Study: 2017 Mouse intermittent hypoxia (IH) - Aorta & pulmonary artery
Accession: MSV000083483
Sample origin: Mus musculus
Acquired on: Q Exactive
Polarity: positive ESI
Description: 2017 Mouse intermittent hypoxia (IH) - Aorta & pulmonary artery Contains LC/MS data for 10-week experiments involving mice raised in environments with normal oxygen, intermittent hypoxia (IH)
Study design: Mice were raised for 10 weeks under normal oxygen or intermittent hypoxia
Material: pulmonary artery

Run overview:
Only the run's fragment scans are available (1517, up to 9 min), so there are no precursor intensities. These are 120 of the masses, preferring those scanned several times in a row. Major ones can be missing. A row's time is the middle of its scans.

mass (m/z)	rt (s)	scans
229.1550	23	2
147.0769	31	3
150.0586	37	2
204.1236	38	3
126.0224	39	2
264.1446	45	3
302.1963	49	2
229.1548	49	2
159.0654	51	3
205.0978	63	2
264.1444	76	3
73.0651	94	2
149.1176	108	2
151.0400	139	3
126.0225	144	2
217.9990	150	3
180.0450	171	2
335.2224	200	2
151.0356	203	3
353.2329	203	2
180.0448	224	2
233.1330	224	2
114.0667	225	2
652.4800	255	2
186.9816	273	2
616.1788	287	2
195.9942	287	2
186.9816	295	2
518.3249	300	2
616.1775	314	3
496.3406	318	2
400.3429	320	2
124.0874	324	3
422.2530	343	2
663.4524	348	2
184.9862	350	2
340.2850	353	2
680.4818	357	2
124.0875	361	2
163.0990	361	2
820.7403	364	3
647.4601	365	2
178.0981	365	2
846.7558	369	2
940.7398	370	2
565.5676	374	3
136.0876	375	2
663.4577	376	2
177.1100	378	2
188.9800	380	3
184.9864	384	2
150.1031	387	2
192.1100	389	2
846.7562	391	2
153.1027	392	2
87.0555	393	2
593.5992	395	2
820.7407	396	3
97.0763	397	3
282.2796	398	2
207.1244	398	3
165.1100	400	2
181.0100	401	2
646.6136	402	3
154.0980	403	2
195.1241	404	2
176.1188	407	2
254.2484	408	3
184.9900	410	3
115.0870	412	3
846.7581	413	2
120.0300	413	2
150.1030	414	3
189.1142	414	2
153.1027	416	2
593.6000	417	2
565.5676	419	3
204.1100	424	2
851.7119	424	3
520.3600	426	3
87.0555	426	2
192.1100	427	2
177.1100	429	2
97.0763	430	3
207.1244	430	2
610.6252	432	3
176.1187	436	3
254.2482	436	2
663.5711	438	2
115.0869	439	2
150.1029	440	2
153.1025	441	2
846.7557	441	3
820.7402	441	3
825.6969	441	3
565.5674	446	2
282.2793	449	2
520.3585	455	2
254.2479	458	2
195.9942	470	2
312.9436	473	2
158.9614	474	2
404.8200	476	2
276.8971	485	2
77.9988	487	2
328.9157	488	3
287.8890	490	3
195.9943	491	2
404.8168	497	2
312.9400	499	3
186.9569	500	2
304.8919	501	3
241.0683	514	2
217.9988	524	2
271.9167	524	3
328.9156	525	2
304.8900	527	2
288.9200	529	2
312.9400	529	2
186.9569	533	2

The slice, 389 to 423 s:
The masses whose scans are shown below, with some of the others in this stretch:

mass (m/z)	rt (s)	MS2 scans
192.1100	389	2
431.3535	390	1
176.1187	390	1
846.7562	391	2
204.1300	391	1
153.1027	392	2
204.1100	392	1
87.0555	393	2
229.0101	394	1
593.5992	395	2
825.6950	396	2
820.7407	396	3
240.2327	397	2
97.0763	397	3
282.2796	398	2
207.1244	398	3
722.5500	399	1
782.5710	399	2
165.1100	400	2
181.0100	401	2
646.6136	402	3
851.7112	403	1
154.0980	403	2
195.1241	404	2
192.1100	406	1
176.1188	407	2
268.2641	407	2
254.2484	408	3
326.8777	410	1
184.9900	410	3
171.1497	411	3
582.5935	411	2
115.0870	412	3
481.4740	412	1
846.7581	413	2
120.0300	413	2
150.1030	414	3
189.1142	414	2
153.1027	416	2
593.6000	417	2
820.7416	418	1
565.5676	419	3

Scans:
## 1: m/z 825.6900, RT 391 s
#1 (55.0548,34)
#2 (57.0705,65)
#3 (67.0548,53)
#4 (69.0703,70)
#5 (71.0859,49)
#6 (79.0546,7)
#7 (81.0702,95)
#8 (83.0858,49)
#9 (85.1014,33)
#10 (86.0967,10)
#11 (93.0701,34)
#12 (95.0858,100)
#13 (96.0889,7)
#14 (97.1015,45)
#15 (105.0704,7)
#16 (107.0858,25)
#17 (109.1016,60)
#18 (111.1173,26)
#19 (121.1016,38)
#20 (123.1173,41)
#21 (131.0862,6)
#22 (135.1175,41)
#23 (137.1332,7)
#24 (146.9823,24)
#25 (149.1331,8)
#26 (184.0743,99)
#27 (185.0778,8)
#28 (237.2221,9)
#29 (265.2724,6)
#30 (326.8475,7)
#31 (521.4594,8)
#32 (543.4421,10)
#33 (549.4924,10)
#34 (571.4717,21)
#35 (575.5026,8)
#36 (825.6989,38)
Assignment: Fragments with one fitting formula: 149.1331 C11H17+, 137.1332 C10H17+, 135.1175 C10H15+, 131.0862 C10H11+, 123.1173 C9H15+, 121.1016 C9H13+, 111.1173 C8H15+, 109.1016 C8H13+, 107.0858 C8H11+, 105.0704 C8H9+, 97.1015 C7H13+, 95.0858 C7H11+, 93.0701 C7H9+, 86.0967 C5H12N+, 85.1014 C6H13+, 83.0858 C6H11+, 81.0702 C6H9+, 79.0546 C6H7+, 71.0859 C5H11+, 69.0703 C5H9+, 67.0548 C5H7+, 57.0705 C4H9+, 55.0548 C4H7+.

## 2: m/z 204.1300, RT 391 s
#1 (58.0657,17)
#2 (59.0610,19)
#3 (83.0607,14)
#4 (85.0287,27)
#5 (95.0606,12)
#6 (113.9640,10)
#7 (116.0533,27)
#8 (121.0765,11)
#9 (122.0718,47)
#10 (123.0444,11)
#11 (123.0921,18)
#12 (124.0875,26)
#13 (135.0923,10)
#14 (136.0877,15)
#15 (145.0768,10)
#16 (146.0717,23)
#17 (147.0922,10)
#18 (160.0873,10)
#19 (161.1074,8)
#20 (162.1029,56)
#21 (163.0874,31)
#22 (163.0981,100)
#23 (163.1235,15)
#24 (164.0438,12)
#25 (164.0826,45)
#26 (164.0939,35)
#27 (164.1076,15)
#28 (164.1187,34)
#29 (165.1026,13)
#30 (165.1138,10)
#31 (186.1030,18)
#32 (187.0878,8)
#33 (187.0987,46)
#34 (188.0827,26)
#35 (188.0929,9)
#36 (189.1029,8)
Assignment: Fragments with one fitting formula: 83.0607 C4H7N2+, 59.0610 C2H7N2+.

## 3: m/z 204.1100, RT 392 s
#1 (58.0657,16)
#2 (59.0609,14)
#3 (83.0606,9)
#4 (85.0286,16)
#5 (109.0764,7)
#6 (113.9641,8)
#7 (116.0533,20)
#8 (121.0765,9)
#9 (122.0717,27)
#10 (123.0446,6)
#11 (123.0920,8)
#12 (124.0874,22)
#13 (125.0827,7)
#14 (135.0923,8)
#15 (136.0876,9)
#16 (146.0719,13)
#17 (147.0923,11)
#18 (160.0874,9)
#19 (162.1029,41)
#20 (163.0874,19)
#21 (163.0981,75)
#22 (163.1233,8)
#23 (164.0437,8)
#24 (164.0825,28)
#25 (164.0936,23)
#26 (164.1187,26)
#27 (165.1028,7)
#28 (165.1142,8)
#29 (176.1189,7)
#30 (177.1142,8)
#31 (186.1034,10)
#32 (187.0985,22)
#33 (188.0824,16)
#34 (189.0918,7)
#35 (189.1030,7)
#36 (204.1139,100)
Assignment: Fragments with one fitting formula: 165.1028 C9H13N2O+, 164.1187 C9H14N3+, 135.0923 C8H11N2+, 125.0827 C5H9N4+, 124.0874 C6H10N3+, 123.0920 C7H11N2+, 122.0717 C6H8N3+, 121.0765 C7H9N2+, 109.0764 C6H9N2+, 83.0606 C4H7N2+, 59.0609 C2H7N2+, 58.0657 C3H8N+.

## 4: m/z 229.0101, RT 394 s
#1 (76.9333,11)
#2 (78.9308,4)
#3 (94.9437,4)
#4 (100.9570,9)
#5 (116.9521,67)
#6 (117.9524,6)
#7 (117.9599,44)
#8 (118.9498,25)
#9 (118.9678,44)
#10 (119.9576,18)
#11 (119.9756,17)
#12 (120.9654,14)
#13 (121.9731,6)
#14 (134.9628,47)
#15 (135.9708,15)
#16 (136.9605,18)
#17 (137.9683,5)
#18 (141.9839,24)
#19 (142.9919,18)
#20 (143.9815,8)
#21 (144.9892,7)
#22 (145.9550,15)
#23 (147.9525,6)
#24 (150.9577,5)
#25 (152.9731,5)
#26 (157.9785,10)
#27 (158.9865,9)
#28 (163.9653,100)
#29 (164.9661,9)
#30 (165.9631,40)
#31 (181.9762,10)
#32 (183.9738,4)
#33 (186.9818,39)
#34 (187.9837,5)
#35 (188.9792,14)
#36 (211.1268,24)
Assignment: Reads as inorganic or metal-containing ion.

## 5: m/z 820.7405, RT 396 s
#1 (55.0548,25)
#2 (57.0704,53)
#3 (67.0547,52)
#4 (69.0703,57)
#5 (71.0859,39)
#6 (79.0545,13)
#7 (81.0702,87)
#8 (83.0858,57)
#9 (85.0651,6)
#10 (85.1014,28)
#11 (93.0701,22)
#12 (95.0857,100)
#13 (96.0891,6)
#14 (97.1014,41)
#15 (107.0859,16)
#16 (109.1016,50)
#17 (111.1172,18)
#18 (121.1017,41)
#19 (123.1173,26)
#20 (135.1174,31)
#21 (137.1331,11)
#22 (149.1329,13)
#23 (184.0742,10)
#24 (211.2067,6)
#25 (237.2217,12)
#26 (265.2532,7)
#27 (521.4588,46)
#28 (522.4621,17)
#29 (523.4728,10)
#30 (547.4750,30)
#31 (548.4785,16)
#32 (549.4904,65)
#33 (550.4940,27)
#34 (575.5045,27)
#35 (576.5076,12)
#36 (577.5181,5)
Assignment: Level 3: TG 48:2 | C51H94O6 | [M+NH4]+. Sum composition; the individual chains are not resolved.
Peak formulas, by exact mass:
577.5181: C37H69O4+
575.5045: C37H67O4+
549.4904: C35H65O4+
547.4750: C35H63O4+
523.4728: C33H63O4+
521.4588: C33H61O4+
265.2532: C18H33O+
237.2217: C16H29O+
211.2067: C14H27O+
149.1329: C11H17+
137.1331: C10H17+
135.1174: C10H15+
123.1173: C9H15+
121.1017: C9H13+
111.1172: C8H15+
109.1016: C8H13+
107.0859: C8H11+
97.1014: C7H13+
95.0857: C7H11+
93.0701: C7H9+
85.1014: C6H13+
85.0651: C5H9O+
83.0858: C6H11+
81.0702: C6H9+
79.0545: C6H7+
71.0859: C5H11+
69.0703: C5H9+
67.0547: C5H7+
57.0704: C4H9+
55.0548: C4H7+

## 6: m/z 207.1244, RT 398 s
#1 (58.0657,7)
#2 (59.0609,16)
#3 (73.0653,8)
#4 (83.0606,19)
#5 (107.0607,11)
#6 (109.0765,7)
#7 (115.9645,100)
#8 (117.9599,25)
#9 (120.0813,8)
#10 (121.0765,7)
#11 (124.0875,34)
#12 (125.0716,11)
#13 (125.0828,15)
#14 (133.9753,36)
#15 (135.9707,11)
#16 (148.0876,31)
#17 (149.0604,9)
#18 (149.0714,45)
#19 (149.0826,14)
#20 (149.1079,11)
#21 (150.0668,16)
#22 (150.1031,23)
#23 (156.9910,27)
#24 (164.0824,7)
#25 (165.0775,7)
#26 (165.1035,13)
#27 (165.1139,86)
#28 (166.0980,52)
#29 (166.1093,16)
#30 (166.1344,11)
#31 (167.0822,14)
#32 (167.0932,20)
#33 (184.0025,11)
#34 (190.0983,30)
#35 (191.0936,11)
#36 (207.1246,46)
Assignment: The ion is C10H15N4O+. Another ion of the same compound would help confirm this.
Peak formulas, by exact mass:
207.1246: C10H15N4O+ precursor
191.0936: C9H11N4O+ (CH4 lost)
190.0983: C10H12N3O+ (NH3 lost)
167.0932: C7H11N4O+ (C3H4 lost)
166.0980: C8H12N3O+ (C2H3N lost)
165.1139: C8H13N4+ (C2H2O lost)
165.1035: C9H13N2O+ (CH2N2 lost)
165.0775: C7H9N4O+ (C3H6 lost)
164.0824: C8H10N3O+ (C2H5N lost)
150.1031: C8H12N3+ (C2H3NO lost)
150.0668: C7H8N3O+ (C3H7N lost)
149.1079: C9H13N2+ (CH2N2O lost)
149.0826: C7H9N4+ (C3H6O lost)
149.0714: C8H9N2O+ (C2H6N2 lost)
148.0876: C8H10N3+ (C2H5NO lost)
125.0828: C5H9N4+ (C5H6O lost)
125.0716: C6H9N2O+ (C4H6N2 lost)
124.0875: C6H10N3+ (C4H5NO lost)
121.0765: C7H9N2+ (C3H6N2O lost)
120.0813: C8H10N+ (C2H5N3O lost)
109.0765: C6H9N2+ (C4H6N2O lost)
107.0607: C6H7N2+
83.0606: C4H7N2+
73.0653: C4H9O+
59.0609: C2H7N2+
58.0657: C3H8N+

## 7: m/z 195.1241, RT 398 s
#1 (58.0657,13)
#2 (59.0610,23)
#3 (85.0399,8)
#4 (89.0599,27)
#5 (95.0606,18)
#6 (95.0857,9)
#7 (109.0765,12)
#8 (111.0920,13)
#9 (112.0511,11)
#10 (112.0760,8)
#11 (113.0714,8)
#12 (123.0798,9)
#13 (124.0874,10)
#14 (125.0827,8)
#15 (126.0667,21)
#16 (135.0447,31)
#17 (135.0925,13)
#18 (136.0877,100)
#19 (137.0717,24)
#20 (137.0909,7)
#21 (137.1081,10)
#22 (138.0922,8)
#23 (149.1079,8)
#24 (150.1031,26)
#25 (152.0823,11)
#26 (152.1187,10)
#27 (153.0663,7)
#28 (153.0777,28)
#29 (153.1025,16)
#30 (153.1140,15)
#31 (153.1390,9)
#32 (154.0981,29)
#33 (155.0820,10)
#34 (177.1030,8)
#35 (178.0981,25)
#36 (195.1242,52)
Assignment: Tentative composition C9H15N4O+.
Peak formulas, by exact mass:
195.1242: C9H15N4O+ precursor
178.0981: C9H12N3O+ (NH3 lost)
154.0981: C7H12N3O+ (C2H3N lost)
153.1140: C7H13N4+ (C2H2O lost)
153.1025: C8H13N2O+ (CH2N2 lost)
153.0777: C6H9N4O+ (C3H6 lost)
152.1187: C8H14N3+ (HNCO lost)
152.0823: C7H10N3O+ (C2H5N lost)
150.1031: C8H12N3+ (CH3NO lost)
138.0922: C8H12NO+ (CH3N3 lost)
137.1081: C8H13N2+ (CH2N2O lost)
137.0717: C7H9N2O+ (C2H6N2 lost)
136.0877: C7H10N3+ (C2H5NO lost)
135.0925: C8H11N2+ (CH4N2O lost)
126.0667: C5H8N3O+ (C4H7N lost)
125.0827: C5H9N4+ (C4H6O lost)
124.0874: C6H10N3+ (C3H5NO lost)
113.0714: C5H9N2O+ (C4H6N2 lost)
112.0760: C6H10NO+ (C3H5N3 lost)
112.0511: C4H6N3O+ (C5H9N lost)
111.0920: C6H11N2+ (C3H4N2O lost)
109.0765: C6H9N2+ (C3H6N2O lost)
95.0857: C7H11+
95.0606: C5H7N2+
85.0399: C3H5N2O+
59.0610: C2H7N2+
58.0657: C3H8N+

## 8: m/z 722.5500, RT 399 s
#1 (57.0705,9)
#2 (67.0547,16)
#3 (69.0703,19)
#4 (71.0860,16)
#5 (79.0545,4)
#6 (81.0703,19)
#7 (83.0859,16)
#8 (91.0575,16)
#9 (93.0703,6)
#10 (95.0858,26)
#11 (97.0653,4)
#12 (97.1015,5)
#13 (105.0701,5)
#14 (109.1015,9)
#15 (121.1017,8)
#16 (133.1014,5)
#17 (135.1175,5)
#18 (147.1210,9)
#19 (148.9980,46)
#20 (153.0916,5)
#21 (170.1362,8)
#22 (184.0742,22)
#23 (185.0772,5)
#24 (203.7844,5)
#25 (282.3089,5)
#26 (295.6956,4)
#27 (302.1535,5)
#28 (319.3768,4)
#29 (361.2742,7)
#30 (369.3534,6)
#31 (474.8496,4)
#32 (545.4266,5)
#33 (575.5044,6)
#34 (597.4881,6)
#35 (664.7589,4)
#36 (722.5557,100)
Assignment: Fragments with one fitting formula: 153.0916 C9H13O2+, 135.1175 C10H15+, 133.1014 C10H13+, 121.1017 C9H13+, 109.1015 C8H13+, 105.0701 C8H9+, 97.1015 C7H13+, 97.0653 C6H9O+, 95.0858 C7H11+, 93.0703 C7H9+, 83.0859 C6H11+, 81.0703 C6H9+, 79.0545 C6H7+, 71.0860 C5H11+, 69.0703 C5H9+, 67.0547 C5H7+, 57.0705 C4H9+.

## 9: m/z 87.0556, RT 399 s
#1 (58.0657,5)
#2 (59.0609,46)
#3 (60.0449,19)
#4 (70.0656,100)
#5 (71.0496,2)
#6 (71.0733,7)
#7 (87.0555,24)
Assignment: Ion C3H7N2O+, likely [M+H]+ of C3H6N2O; structure open.

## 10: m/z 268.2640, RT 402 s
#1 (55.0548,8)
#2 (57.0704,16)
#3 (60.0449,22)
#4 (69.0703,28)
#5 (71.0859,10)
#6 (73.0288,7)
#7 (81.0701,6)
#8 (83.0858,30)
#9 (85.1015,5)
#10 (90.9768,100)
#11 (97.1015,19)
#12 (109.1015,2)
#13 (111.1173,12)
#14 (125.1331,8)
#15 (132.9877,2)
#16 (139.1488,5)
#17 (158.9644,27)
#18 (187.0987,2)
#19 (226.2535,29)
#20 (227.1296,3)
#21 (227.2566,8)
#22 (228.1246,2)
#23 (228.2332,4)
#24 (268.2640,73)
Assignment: Tentative composition C17H34NO+.
Peak formulas, by exact mass:
268.2640: C17H34NO+ precursor
226.2535: C15H32N+ (C2H2O lost)
139.1488: C10H19+
125.1331: C9H17+
111.1173: C8H15+
97.1015: C7H13+
85.1015: C6H13+
83.0858: C6H11+
81.0701: C6H9+
71.0859: C5H11+
69.0703: C5H9+
60.0449: C2H6NO+
57.0704: C4H9+
55.0548: C4H7+
Candidates for C17H33NO [M+H]+, with the chance of each:
N-[(E)-pentadec-2-enyl]acetamide, CCCCCCCCCCCCC=CCNC(C)=O, p=37%
none of these, p=63%

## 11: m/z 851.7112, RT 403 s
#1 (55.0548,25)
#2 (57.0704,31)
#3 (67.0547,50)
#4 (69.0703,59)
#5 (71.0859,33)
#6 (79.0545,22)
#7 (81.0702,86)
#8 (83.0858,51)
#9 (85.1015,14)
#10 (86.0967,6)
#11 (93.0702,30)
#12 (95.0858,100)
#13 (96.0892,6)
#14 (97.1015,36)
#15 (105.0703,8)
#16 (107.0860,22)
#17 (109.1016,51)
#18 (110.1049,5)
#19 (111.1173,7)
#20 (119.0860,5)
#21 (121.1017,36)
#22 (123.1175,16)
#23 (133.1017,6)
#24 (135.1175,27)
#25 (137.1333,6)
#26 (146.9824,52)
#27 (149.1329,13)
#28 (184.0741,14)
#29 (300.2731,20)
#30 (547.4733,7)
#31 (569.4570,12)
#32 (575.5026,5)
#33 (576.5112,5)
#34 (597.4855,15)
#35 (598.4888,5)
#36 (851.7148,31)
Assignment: Ion C53H96NaO6+, likely [M+Na]+ of C53H96O6; structure open. Likely class: Glycerolipids. This scan alone may not settle the call.
Peak formulas, by exact mass:
851.7148: C53H96NaO6+ precursor
597.4855: C37H66NaO4+
547.4733: C35H63O4+
149.1329: C11H17+
137.1333: C10H17+
135.1175: C10H15+
133.1017: C10H13+
123.1175: C9H15+
121.1017: C9H13+
119.0860: C9H11+
111.1173: C8H15+
109.1016: C8H13+
107.0860: C8H11+
105.0703: C8H9+
97.1015: C7H13+
95.0858: C7H11+
93.0702: C7H9+
85.1015: C6H13+
83.0858: C6H11+
81.0702: C6H9+
79.0545: C6H7+
71.0859: C5H11+
69.0703: C5H9+
67.0547: C5H7+
57.0704: C4H9+
55.0548: C4H7+

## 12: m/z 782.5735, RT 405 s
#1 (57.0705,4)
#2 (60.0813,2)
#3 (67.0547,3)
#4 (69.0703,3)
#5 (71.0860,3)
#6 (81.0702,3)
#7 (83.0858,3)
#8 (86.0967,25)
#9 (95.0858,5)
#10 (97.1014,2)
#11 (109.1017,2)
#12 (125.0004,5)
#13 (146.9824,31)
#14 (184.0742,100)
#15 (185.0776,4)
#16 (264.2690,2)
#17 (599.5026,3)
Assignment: Fragments with one fitting formula: 95.0858 C7H11+, 86.0967 C5H12N+.

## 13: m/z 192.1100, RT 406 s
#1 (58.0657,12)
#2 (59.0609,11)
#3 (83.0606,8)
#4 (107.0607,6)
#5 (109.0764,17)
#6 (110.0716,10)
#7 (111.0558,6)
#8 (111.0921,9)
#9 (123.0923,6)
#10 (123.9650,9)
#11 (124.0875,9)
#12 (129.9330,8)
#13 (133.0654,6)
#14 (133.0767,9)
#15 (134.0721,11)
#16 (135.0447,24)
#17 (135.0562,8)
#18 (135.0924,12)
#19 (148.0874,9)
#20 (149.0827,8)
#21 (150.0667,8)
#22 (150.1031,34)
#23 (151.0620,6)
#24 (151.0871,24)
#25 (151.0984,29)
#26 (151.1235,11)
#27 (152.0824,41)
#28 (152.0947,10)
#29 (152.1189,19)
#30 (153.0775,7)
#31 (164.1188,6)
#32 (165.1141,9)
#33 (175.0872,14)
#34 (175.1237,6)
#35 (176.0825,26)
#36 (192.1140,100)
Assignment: Fragments with one fitting formula: 152.1189 C8H14N3+, 124.0875 C6H10N3+, 123.0923 C7H11N2+, 111.0921 C6H11N2+, 111.0558 C5H7N2O+, 110.0716 C5H8N3+, 109.0764 C6H9N2+, 83.0606 C4H7N2+, 59.0609 C2H7N2+, 58.0657 C3H8N+. Often a marker: 110.0716 (histidine immonium); isomers are possible.

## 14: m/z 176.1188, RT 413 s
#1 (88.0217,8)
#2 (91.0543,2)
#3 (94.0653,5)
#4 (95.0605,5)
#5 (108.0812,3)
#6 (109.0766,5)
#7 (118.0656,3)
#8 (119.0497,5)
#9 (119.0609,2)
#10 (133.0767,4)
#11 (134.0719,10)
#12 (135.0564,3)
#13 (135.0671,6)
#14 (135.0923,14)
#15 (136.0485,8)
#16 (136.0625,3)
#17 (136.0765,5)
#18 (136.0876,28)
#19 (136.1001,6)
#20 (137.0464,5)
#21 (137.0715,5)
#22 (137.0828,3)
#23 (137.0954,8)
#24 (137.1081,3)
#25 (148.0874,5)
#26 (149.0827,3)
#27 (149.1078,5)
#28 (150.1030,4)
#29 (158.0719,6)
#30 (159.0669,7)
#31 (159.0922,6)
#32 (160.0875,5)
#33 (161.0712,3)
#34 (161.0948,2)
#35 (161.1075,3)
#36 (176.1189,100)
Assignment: Tentative composition C10H14N3+.
Peak formulas, by exact mass:
176.1189: C10H14N3+ precursor
160.0875: C9H10N3+ (CH4 lost)
159.0922: C10H11N2+ (NH3 lost)
150.1030: C8H12N3+ (C2H2 lost)
149.1078: C9H13N2+ (HCN lost)
148.0874: C8H10N3+ (C2H4 lost)
137.1081: C8H13N2+ (C2HN lost)
137.0954: C7H11N3+•
136.1001: C8H12N2+•
136.0876: C7H10N3+ (C3H4 lost)
135.0923: C8H11N2+ (C2H3N lost)
134.0719: C7H8N3+ (C3H6 lost)
133.0767: C8H9N2+ (C2H5N lost)
119.0609: C7H7N2+ (C3H7N lost)
118.0656: C8H8N+ (C2H6N2 lost)
109.0766: C6H9N2+ (C4H5N lost)
108.0812: C7H10N+ (C3H4N2 lost)
95.0605: C5H7N2+ (C5H7N lost)
94.0653: C6H8N+ (C4H6N2 lost)
91.0543: C7H7+ (C3H7N3 lost)

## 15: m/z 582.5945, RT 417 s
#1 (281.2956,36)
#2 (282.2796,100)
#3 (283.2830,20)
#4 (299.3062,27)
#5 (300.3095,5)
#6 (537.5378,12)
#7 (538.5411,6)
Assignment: Likely N-[2-(hexadecanoylamino)ethyl]octadecanamide, CCCCCCCCCCCCCCCCCC(=O)NCCNC(=O)CCCCCCCCCCCCCCC or a close isomer (C36H72N2O2, [M+NH4]+).
Peak formulas, by exact mass:
537.5378: C34H69N2O2+ (C2H7N lost)
299.3062: C18H39N2O+
282.2796: C18H36NO+
281.2956: C18H37N2+

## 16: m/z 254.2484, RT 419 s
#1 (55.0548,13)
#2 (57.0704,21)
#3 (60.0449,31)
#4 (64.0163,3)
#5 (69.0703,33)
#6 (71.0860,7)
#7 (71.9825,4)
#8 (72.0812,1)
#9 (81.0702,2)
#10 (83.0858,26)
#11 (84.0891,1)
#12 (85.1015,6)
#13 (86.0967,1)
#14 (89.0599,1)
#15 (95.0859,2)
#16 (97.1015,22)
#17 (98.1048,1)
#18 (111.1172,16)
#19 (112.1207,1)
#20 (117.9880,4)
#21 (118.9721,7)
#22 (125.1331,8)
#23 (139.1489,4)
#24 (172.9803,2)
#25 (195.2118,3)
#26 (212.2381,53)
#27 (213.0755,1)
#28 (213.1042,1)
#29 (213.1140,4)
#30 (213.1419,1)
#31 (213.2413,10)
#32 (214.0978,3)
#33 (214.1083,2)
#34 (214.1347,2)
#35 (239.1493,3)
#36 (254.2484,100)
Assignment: Ion C16H32NO+, likely [M+H]+ of C16H31NO; structure open.
Peak formulas, by exact mass:
254.2484: C16H32NO+ precursor
212.2381: C14H30N+ (C2H2O lost)
195.2118: C14H27+ (C2H5NO lost)
139.1489: C10H19+
125.1331: C9H17+
111.1172: C8H15+
97.1015: C7H13+
85.1015: C6H13+
83.0858: C6H11+
71.0860: C5H11+
69.0703: C5H9+
60.0449: C2H6NO+
57.0704: C4H9+
55.0548: C4H7+

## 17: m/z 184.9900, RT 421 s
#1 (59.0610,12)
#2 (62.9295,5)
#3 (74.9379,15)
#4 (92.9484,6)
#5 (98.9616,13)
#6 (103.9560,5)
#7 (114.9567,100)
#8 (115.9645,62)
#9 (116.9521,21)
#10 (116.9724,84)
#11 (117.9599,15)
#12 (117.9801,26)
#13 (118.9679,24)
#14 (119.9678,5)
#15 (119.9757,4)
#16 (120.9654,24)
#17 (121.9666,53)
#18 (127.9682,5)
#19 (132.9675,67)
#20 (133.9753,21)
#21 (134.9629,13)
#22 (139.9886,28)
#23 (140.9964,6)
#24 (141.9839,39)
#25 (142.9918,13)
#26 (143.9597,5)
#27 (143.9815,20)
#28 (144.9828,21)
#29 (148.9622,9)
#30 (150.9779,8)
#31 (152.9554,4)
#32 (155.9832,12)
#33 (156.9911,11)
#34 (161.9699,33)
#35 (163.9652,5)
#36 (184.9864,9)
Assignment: Reads as inorganic or metal-containing ion.

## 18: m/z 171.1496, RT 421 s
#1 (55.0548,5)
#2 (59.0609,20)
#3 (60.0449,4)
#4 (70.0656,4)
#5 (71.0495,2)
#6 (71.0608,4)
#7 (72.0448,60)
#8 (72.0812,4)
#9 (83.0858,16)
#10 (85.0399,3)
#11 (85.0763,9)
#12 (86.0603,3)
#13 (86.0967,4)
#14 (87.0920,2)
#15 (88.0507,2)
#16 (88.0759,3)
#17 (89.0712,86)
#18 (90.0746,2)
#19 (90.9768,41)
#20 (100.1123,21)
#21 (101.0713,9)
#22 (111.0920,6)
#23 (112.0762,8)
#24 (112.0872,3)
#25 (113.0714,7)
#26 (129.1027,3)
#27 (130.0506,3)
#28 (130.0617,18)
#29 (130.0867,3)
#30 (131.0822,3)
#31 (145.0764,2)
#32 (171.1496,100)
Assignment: Ion C9H19N2O+, likely [M+H]+ of C9H18N2O; structure open.
Peak formulas, by exact mass:
171.1496: C9H19N2O+ precursor
113.0714: C5H9N2O+ (C4H10 lost)
112.0762: C6H10NO+ (C3H9N lost)
111.0920: C6H11N2+ (C3H8O lost)
101.0713: C4H9N2O+ (C5H10 lost)
100.1123: C6H14N+ (C3H5NO lost)
89.0712: C3H9N2O+ (C6H10 lost)
86.0967: C5H12N+ (C4H7NO lost)
85.0763: C4H9N2+ (C5H10O lost)
83.0858: C6H11+ (C3H8N2O lost)
72.0812: C4H10N+ (C5H9NO lost)
72.0448: C3H6NO+ (C6H13N lost)
71.0608: C3H7N2+
70.0656: C4H8N+
60.0449: C2H6NO+
59.0609: C2H7N2+
55.0548: C4H7+

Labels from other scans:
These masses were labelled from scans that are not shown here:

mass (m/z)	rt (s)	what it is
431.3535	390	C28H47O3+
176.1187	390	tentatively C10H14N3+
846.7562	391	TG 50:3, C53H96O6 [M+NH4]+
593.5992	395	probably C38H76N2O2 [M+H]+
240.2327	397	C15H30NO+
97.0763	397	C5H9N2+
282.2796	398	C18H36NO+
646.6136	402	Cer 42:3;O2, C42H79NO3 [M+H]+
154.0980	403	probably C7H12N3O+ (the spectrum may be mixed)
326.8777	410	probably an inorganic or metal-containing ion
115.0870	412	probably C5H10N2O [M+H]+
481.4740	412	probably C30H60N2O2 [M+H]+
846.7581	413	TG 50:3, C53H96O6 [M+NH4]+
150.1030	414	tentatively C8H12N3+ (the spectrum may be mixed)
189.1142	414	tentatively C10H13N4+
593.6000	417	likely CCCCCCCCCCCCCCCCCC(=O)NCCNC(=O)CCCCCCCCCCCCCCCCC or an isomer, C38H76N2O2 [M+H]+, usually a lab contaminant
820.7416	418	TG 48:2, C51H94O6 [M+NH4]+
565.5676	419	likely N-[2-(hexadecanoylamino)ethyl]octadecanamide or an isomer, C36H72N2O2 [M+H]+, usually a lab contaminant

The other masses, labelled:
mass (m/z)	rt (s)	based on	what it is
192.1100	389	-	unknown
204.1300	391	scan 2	unknown
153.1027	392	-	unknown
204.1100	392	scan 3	unknown
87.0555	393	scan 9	probably C3H6N2O [M+H]+
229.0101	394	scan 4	probably an inorganic or metal-containing ion
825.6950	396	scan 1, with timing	probably [M+Na]+ of the molecule that gives 820.7407 (TG 48:2)
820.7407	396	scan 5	TG 48:2, C51H94O6 [M+NH4]+
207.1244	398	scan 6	probably C10H15N4O+
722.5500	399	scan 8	unknown
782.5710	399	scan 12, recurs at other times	unknown (perhaps background, or a peak's tail)
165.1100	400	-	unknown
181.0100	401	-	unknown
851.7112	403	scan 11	probably C53H96O6 [M+Na]+
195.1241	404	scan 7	tentatively C9H15N4O+
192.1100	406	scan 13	unknown
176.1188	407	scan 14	tentatively C10H14N3+
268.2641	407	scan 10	tentatively C17H34NO+
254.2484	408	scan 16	probably C16H31NO [M+H]+
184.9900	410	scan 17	probably an inorganic or metal-containing ion
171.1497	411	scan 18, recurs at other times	probably C9H18N2O [M+H]+ (perhaps background, or a peak's tail)
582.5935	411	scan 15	likely N-[2-(hexadecanoylamino)ethyl]octadecanamide or an isomer, C36H72N2O2 [M+NH4]+, usually a lab contaminant
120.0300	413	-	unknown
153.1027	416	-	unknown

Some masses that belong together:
- At 396 s, 2 masses probably come from one molecule, TG 48:2 (C51H94O6): 820.7407 [M+NH4]+ and 825.6950 [M+Na]+.